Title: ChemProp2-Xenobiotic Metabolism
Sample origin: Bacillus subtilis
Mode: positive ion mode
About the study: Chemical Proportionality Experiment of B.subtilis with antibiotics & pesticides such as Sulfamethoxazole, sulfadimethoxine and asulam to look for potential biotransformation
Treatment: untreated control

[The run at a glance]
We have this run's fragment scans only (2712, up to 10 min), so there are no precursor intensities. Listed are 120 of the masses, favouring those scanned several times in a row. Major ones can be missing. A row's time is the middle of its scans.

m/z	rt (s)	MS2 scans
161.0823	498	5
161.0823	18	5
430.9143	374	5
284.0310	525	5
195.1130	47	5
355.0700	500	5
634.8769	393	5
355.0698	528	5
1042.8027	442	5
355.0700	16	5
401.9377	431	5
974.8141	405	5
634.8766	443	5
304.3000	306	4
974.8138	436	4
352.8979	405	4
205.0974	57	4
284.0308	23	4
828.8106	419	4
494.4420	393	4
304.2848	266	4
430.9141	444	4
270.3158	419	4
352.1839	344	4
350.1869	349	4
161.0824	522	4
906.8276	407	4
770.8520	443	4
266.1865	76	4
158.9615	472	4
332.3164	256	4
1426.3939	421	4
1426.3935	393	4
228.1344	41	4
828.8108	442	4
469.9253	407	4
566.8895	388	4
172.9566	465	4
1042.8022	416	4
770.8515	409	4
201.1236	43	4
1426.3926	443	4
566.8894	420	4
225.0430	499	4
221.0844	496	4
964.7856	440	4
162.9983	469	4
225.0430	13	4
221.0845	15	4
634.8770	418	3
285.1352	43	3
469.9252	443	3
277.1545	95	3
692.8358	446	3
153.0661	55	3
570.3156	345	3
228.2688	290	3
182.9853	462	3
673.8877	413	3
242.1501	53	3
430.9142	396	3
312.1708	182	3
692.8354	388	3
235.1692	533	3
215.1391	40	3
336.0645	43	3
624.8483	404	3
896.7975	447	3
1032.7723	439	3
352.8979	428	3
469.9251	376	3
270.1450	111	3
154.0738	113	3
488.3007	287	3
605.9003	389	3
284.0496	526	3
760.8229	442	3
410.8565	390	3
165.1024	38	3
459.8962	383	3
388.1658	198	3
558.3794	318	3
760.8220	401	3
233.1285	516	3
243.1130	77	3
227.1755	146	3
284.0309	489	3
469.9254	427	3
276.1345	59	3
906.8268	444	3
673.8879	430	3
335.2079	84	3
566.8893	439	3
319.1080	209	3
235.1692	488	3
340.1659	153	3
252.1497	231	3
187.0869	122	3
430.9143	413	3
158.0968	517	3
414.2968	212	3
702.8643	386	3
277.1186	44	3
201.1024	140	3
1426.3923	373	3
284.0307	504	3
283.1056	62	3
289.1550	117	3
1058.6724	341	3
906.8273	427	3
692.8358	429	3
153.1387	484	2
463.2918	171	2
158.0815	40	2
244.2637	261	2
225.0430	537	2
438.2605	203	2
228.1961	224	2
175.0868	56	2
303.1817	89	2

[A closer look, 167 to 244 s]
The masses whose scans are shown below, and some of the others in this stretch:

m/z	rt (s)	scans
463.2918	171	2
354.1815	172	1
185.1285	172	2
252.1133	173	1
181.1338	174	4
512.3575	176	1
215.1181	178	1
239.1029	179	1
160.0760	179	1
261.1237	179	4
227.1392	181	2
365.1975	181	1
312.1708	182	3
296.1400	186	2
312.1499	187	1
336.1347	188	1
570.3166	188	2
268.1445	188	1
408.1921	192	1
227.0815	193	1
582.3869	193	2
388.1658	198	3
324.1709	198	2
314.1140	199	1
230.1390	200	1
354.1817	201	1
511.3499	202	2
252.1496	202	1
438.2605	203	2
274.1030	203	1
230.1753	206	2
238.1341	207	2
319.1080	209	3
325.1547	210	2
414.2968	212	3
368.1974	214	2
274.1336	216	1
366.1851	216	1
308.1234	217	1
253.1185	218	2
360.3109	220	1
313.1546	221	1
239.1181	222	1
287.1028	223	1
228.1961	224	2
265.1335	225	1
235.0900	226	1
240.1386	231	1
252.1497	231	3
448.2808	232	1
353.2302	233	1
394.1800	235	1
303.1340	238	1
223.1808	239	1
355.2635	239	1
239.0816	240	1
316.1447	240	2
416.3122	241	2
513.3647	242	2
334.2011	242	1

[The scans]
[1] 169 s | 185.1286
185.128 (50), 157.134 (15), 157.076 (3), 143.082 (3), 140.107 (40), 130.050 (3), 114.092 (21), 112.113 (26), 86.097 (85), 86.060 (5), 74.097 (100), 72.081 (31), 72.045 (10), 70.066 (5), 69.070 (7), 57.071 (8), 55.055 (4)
Ion formula C9H17N2O2+; adduct and structure open. Likely class: Carboxylic acids and derivatives.
Annotated peaks: m/z 57.071 C4H9+; m/z 69.070 C5H9+; m/z 70.066 C4H8N+; m/z 72.045 C3H6NO+; m/z 72.081 C4H10N+; m/z 74.097 C4H12N+; m/z 86.060 C4H8NO+ (C5H9NO lost); m/z 86.097 C5H12N+ (C4H5NO2 lost); m/z 112.113 C7H14N+ (C2H3NO2 lost); m/z 114.092 C6H12NO+ (C3H5NO lost); m/z 140.107 C8H14NO+ (CH3NO lost); m/z 157.134 C8H17N2O+ (CO lost); m/z 185.128 precursor
Chance of each structure for C9H16N2O2 [M+H]+: 3-methyl-6-(2-methylpropyl)piperazine-2,5-dione, CC(C)CC1NC(=O)C(C)NC1=O (0.16); 3-[(2S)-Butan-2-yl]-6-methylpiperazine-2,5-dione, CCC(C)C1NC(=O)C(C)NC1=O (0.08); none of these (0.76)

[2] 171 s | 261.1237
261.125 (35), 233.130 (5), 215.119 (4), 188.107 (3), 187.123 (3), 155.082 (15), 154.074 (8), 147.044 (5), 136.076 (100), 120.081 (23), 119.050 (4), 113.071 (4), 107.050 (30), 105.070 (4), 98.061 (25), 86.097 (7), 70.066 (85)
Putatively cyclo(tyrosyl-prolyl) (C14H16N2O3, [M+H]+): O=C1C(Cc2ccc(O)cc2)N=C(O)C2CCCN12. (Organic acids and derivatives / Carboxylic acids and derivatives).
Annotated peaks: m/z 70.066 C4H8N+ pyrrolinium (proline/pyrrolidine immonium); m/z 98.061 C5H8NO+; m/z 107.050 C7H7O+ hydroxybenzyl; m/z 113.071 C5H9N2O+; m/z 119.050 C8H7O+; m/z 136.076 C8H10NO+ tyrosine immonium; m/z 147.044 C9H7O2+; m/z 155.082 C7H11N2O2+ from *C1N=C(O)C2CCCN2C1=O; m/z 188.107 C12H14NO+ (C2H3NO2 lost); m/z 233.130 C13H17N2O2+ (CO lost); m/z 261.125 precursor

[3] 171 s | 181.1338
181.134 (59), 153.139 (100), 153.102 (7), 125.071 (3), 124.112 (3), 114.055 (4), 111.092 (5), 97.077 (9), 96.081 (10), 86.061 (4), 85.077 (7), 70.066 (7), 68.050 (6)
Ion formula C10H17N2O+; adduct and structure open. Likely class: Carboxylic acids and derivatives.
Annotated peaks: m/z 68.050 C4H6N+; m/z 70.066 C4H8N+; m/z 85.077 C4H9N2+ (C6H8O lost); m/z 96.081 C6H10N+ (C4H7NO lost); m/z 97.077 C5H9N2+ (C5H8O lost); m/z 111.092 C6H11N2+ (C4H6O lost); m/z 153.102 C8H13N2O+ (C2H4 lost); m/z 153.139 C9H17N2+ (CO lost); m/z 181.134 precursor

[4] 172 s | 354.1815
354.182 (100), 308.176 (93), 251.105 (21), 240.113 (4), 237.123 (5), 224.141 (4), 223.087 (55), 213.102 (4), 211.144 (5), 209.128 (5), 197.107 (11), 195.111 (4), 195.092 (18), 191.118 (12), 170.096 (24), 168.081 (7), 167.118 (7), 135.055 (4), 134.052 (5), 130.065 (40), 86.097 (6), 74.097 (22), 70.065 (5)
Ion formula C20H24N3O3+; adduct and structure open. Likely class: Carboxylic acids and derivatives.
Annotated peaks: m/z 70.065 C4H8N+; m/z 74.097 C4H12N+; m/z 86.097 C5H12N+; m/z 130.065 C9H8N+; m/z 135.055 C7H7N2O+; m/z 167.118 C9H15N2O+; m/z 168.081 C12H10N+; m/z 170.096 C12H12N+; m/z 191.118 C11H15N2O+; m/z 195.092 C13H11N2+; m/z 197.107 C13H13N2+; m/z 209.128 C11H17N2O2+; m/z 211.144 C11H19N2O2+; m/z 213.102 C13H13N2O+; m/z 223.087 C14H11N2O+; m/z 240.113 C14H14N3O+; m/z 308.176 C19H22N3O+ (CH2O2 lost); m/z 354.182 precursor

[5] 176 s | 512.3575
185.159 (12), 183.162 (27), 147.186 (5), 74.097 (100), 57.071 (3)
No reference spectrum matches. Candidate ion formulas, none certain: C28H50NO7+, score 0.14. By mass alone: 74.097 C4H12N+.

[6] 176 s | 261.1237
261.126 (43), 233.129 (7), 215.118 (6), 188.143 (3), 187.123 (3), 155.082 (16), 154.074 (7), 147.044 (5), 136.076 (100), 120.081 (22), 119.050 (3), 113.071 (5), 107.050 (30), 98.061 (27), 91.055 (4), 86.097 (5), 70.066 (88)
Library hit: cyclo(tyrosyl-prolyl); C14H16N2O3; [M+H]+; N12CCCC1C(O)=NC(Cc1ccc(O)cc1)C2=O. Compound class: Organic acids and derivatives / Carboxylic acids and derivatives.
Annotated peaks: m/z 70.066 C4H8N+ pyrrolinium (proline/pyrrolidine immonium); m/z 98.061 C5H8NO+; m/z 107.050 C7H7O+ hydroxybenzyl; m/z 113.071 C5H9N2O+; m/z 119.050 C8H7O+; m/z 136.076 C8H10NO+ tyrosine immonium; m/z 147.044 C9H7O2+; m/z 155.082 C7H11N2O2+ from *C1N=C(O)C2CCCN2C1=O; m/z 233.129 C13H17N2O2+ (CO lost); m/z 261.126 precursor

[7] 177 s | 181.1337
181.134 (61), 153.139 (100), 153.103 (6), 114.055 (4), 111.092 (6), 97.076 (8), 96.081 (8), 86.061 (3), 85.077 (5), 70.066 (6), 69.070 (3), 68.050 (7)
Ion formula C10H17N2O+; adduct and structure open. Likely class: Carboxylic acids and derivatives.
Annotated peaks: m/z 68.050 C4H6N+; m/z 70.066 C4H8N+; m/z 85.077 C4H9N2+ (C6H8O lost); m/z 96.081 C6H10N+ (C4H7NO lost); m/z 97.076 C5H9N2+ (C5H8O lost); m/z 111.092 C6H11N2+ (C4H6O lost); m/z 153.103 C8H13N2O+ (C2H4 lost); m/z 153.139 C9H17N2+ (CO lost); m/z 181.134 precursor

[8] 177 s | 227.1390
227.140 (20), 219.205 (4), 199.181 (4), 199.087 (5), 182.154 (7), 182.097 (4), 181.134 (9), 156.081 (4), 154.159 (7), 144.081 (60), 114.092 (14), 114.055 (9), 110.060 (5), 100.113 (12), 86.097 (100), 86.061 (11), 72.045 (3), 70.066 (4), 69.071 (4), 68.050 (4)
Likely formula C11H18N2O3 ([M+H]+, ion C11H19N2O3+). Likely class: Carboxylic acids and derivatives.
Annotated peaks: m/z 86.061 C4H8NO+; m/z 86.097 C5H12N+; m/z 100.113 C6H14N+; m/z 110.060 C6H8NO+; m/z 114.055 C5H8NO2+; m/z 114.092 C6H12NO+; m/z 144.081 C10H10N+; m/z 181.134 C10H17N2O+ (CH2O2 lost); m/z 227.140 precursor
Chance of each structure for C11H18N2O3 [M+H]+: cyclo(L-Leu-L-4-Hyp), CC(C)CC1NC(=O)C2CC(O)CN2C1=O (0.15); CC(C)CC1NC(=O)C2C(O)CCN2C1=O (0.11); CCC(C)C1NC(=O)C2CC(O)CN2C1=O (0.06); CCC(C)C1NC(=O)C2C(O)CCN2C1=O (0.04); CC(C)CC1N=C(O)C2CCC(O)N2C1=O (0.03); none of these (0.61)

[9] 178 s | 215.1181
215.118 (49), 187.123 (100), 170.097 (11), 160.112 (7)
Ion formula C13H15N2O+; adduct and structure open.
Annotated peaks: m/z 160.112 C11H14N+ (C2HNO lost); m/z 170.097 C12H12N+ (CH3NO lost); m/z 187.123 C12H15N2+ (CO lost); m/z 215.118 precursor

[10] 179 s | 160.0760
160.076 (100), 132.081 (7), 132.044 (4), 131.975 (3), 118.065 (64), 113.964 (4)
Likely formula C10H9NO ([M+H]+, ion C10H10NO+). Likely class: Indoles and derivatives.
Annotated peaks: m/z 118.065 C8H8N+ (C2H2O lost); m/z 132.044 C8H6NO+ (C2H4 lost); m/z 132.081 C9H10N+ (CO lost); m/z 160.076 precursor
Chance of each structure for C10H9NO [M+H]+: 3-Acetylindole, CC(=O)c1c[nH]c2ccccc12 (0.15); Indole-3-acetaldehyde, O=CCc1c[nH]c2ccccc12 (0.07); none of these (0.78)

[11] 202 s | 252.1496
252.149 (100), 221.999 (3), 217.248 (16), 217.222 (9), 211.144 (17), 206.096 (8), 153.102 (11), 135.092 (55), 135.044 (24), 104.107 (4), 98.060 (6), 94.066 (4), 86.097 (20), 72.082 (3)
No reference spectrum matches. No formula scored well. By mass alone: 104.107 C5H14NO+, 94.066 C6H8N+, 86.097 C5H12N+. Commonly read as 86.097 (leucine or isoleucine immonium), though other structures fit.

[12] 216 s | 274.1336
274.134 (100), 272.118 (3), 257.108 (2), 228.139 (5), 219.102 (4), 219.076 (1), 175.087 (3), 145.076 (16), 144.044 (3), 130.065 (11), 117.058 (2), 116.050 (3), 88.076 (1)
Likely formula C18H15N3 ([M+H]+, ion C18H16N3+).
Annotated peaks: m/z 116.050 C8H6N+; m/z 117.058 C8H7N+•; m/z 130.065 C9H8N+; m/z 145.076 C9H9N2+; m/z 257.108 C18H13N2+ (NH3 lost); m/z 274.134 precursor
Chance of each structure for C18H15N3 [M+H]+: Cc1nc(Cc2c[nH]c3ccccc23)nc2ccccc12 (in silico) (0.15); 2-(indol-1-ylmethyl)-4-methylquinazoline, Cc1nc(Cn2ccc3ccccc32)nc2ccccc12 (0.06); none of these (0.79)

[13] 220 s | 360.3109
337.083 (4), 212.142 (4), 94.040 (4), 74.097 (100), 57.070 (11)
Ion formula C20H42NO4+; adduct and structure open.
Annotated peaks: m/z 57.070 C4H9+; m/z 74.097 C4H12N+

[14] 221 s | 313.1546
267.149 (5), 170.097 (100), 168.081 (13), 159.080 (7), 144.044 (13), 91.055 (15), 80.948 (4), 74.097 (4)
Likely formula C18H20N2O3 ([M+H]+, ion C18H21N2O3+). Likely class: Carboxylic acids and derivatives.
Annotated peaks: m/z 91.055 C7H7+; m/z 144.044 C9H6NO+; m/z 159.080 C11H11O+; m/z 168.081 C12H10N+; m/z 170.097 C12H12N+; m/z 267.149 C17H19N2O+ (CH2O2 lost)

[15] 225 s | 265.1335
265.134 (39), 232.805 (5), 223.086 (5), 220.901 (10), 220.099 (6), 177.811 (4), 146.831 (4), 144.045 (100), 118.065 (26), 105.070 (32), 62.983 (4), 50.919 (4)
Likely formula C17H16N2O ([M+H]+, ion C17H17N2O+). Likely class: Indoles and derivatives.
Annotated peaks: m/z 105.070 C8H9+; m/z 118.065 C8H8N+; m/z 144.045 C9H6NO+; m/z 223.086 C14H11N2O+ (C3H6 lost); m/z 265.134 precursor

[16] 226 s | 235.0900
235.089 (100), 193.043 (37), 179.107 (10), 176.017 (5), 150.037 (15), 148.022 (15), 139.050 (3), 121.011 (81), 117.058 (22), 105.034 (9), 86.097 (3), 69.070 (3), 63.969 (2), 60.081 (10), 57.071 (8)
C12H15N2OS+ fits the precursor's mass; [M+H]+ of C12H14N2OS. Structure not assigned.
Annotated peaks: m/z 57.071 C4H9+; m/z 60.081 C3H10N+; m/z 105.034 C7H5O+; m/z 117.058 C8H7N+•; m/z 121.011 C7H5S+; m/z 148.022 C8H6NS+ (C4H9NO lost); m/z 150.037 C8H8NS+ (C4H7NO lost); m/z 176.017 C9H6NOS+ (C3H9N lost); m/z 193.043 C9H9N2OS+ (C3H6 lost); m/z 235.089 precursor

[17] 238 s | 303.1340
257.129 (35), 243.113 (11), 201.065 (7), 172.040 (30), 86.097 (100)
Likely formula C16H18N2O4 ([M+H]+, ion C16H19N2O4+). Likely class: Carboxylic acids and derivatives.
Annotated peaks: m/z 86.097 C5H12N+; m/z 172.040 C10H6NO2+; m/z 243.113 C14H15N2O2+ (C2H4O2 lost); m/z 257.129 C15H17N2O2+ (CH2O2 lost)
Chance of each structure for C16H18N2O4 [M+H]+: CC(C)CC(NC(=O)C(C#N)=Cc1ccc(O)cc1)C(=O)O (in silico) (0.14); CC(C)CC(N=Cc1nc(-c2ccccc2)oc1O)C(=O)O (0.04); CCC(C)C(NC(=O)C(C#N)=Cc1ccc(O)cc1)C(=O)O (in silico) (0.04); none of these (0.78)

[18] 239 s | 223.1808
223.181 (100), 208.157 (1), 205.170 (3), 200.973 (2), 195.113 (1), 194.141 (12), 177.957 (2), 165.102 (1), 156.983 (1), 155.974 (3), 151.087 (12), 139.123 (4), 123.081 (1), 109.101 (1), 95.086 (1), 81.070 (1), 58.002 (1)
Likely formula C13H22N2O ([M+H]+, ion C13H23N2O+).
Annotated peaks: m/z 81.070 C6H9+; m/z 95.086 C7H11+; m/z 109.101 C8H13+; m/z 123.081 C8H11O+; m/z 139.123 C8H15N2+ (C5H8O lost); m/z 151.087 C8H11N2O+ (C5H12 lost); m/z 165.102 C9H13N2O+ (C4H10 lost); m/z 194.141 C11H18N2O+•; m/z 205.170 C13H21N2+ (H2O lost); m/z 223.181 precursor
Chance of each structure for C13H22N2O [M+H]+: CCC(C)c1ncc(CC(C)C)nc1OC (0.18); 2,5-di(butan-2-yl)-3-methoxypyrazine, CCC(C)c1cnc(C(C)CC)c(OC)n1 (0.04); none of these (0.78)

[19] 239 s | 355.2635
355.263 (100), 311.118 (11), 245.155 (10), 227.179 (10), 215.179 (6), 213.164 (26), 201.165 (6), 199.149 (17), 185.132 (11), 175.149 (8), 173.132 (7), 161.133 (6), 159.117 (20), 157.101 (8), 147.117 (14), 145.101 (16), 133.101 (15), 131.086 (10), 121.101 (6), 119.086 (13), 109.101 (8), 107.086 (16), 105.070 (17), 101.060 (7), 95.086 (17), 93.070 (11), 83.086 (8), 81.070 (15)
Ion formula C24H35O2+; adduct and structure open. Likely class: Steroids and steroid derivatives.
Annotated peaks: m/z 81.070 C6H9+; m/z 83.086 C6H11+; m/z 93.070 C7H9+; m/z 95.086 C7H11+; m/z 101.060 C5H9O2+; m/z 105.070 C8H9+; m/z 107.086 C8H11+; m/z 109.101 C8H13+; m/z 119.086 C9H11+; m/z 121.101 C9H13+; m/z 131.086 C10H11+; m/z 133.101 C10H13+; m/z 145.101 C11H13+; m/z 147.117 C11H15+; m/z 157.101 C12H13+; m/z 159.117 C12H15+; m/z 161.133 C12H17+; m/z 173.132 C13H17+; m/z 175.149 C13H19+; m/z 185.132 C14H17+; m/z 199.149 C15H19+; m/z 201.165 C15H21+; m/z 213.164 C16H21+; m/z 227.179 C17H23+; m/z 245.155 C16H21O2+; m/z 355.263 precursor

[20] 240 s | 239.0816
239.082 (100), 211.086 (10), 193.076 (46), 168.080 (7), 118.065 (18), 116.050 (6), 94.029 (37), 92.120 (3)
Likely formula C14H10N2O2 ([M+H]+, ion C14H11N2O2+).
Annotated peaks: m/z 94.029 C5H4NO+; m/z 116.050 C8H6N+; m/z 118.065 C8H8N+; m/z 168.080 C12H10N+ (C2HNO2 lost); m/z 193.076 C13H9N2+ (CH2O2 lost); m/z 239.082 precursor

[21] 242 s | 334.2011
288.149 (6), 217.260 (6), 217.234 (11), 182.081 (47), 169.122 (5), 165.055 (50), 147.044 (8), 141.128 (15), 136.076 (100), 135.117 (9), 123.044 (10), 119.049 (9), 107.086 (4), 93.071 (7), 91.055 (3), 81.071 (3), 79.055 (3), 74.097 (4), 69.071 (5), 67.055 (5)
Likely formula C19H27NO4 ([M+H]+, ion C19H28NO4+). Likely class: Carboxylic acids and derivatives.
Annotated peaks: m/z 67.055 C5H7+; m/z 69.071 C5H9+; m/z 93.071 C7H9+; m/z 119.049 C8H7O+; m/z 123.044 C7H7O2+; m/z 135.117 C10H15+; m/z 136.076 C8H10NO+; m/z 141.128 C9H17O+; m/z 147.044 C9H7O2+; m/z 165.055 C9H9O3+; m/z 169.122 C10H17O2+; m/z 182.081 C9H12NO3+

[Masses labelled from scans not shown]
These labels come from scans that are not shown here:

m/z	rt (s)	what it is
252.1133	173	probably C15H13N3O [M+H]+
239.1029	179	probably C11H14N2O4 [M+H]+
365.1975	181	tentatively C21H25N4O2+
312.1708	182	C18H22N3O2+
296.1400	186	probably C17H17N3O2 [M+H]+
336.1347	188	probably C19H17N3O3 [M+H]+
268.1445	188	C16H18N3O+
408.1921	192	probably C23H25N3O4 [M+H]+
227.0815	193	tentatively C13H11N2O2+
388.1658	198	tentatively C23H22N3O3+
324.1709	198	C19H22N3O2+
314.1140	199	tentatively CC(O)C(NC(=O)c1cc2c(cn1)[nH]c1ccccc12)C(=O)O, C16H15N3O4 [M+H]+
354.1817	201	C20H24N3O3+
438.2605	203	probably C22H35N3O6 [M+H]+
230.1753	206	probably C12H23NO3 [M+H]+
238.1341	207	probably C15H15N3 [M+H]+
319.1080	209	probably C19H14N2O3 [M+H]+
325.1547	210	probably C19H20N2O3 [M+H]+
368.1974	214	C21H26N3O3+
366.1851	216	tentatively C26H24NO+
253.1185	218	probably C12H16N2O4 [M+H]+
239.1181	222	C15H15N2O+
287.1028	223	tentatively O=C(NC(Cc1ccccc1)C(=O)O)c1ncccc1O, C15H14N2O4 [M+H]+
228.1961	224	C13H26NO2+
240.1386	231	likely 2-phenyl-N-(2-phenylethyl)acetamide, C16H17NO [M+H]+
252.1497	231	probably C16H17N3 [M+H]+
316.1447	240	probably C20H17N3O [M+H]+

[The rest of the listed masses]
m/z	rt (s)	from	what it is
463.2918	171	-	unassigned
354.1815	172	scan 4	C20H24N3O3+
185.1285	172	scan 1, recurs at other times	C9H17N2O2+ (perhaps background, or a peak's tail)
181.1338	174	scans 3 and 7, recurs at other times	C10H17N2O+ (perhaps background, or a peak's tail)
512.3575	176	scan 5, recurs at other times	unassigned (perhaps background, or a peak's tail)
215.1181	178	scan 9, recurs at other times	C13H15N2O+ (perhaps background, or a peak's tail)
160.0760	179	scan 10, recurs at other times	probably C10H9NO [M+H]+ (perhaps background, or a peak's tail)
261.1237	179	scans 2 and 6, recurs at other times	putatively cyclo(tyrosyl-prolyl), C14H16N2O3 [M+H]+ (perhaps background, or a peak's tail)
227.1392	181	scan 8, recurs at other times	probably C11H18N2O3 [M+H]+ (perhaps background, or a peak's tail)
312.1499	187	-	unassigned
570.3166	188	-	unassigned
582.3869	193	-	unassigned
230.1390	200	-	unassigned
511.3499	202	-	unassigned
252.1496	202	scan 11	unassigned
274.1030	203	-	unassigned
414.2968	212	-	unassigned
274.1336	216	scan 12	probably C18H15N3 [M+H]+
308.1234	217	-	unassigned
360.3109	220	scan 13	C20H42NO4+
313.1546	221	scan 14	probably C18H20N2O3 [M+H]+
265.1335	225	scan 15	probably C17H16N2O [M+H]+
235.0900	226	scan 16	probably C12H14N2OS [M+H]+
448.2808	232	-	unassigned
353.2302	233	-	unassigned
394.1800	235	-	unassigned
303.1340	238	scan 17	probably C16H18N2O4 [M+H]+
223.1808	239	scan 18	probably C13H22N2O [M+H]+
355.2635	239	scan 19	C24H35O2+
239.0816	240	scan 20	probably C14H10N2O2 [M+H]+
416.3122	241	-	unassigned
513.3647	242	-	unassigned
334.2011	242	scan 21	probably C19H27NO4 [M+H]+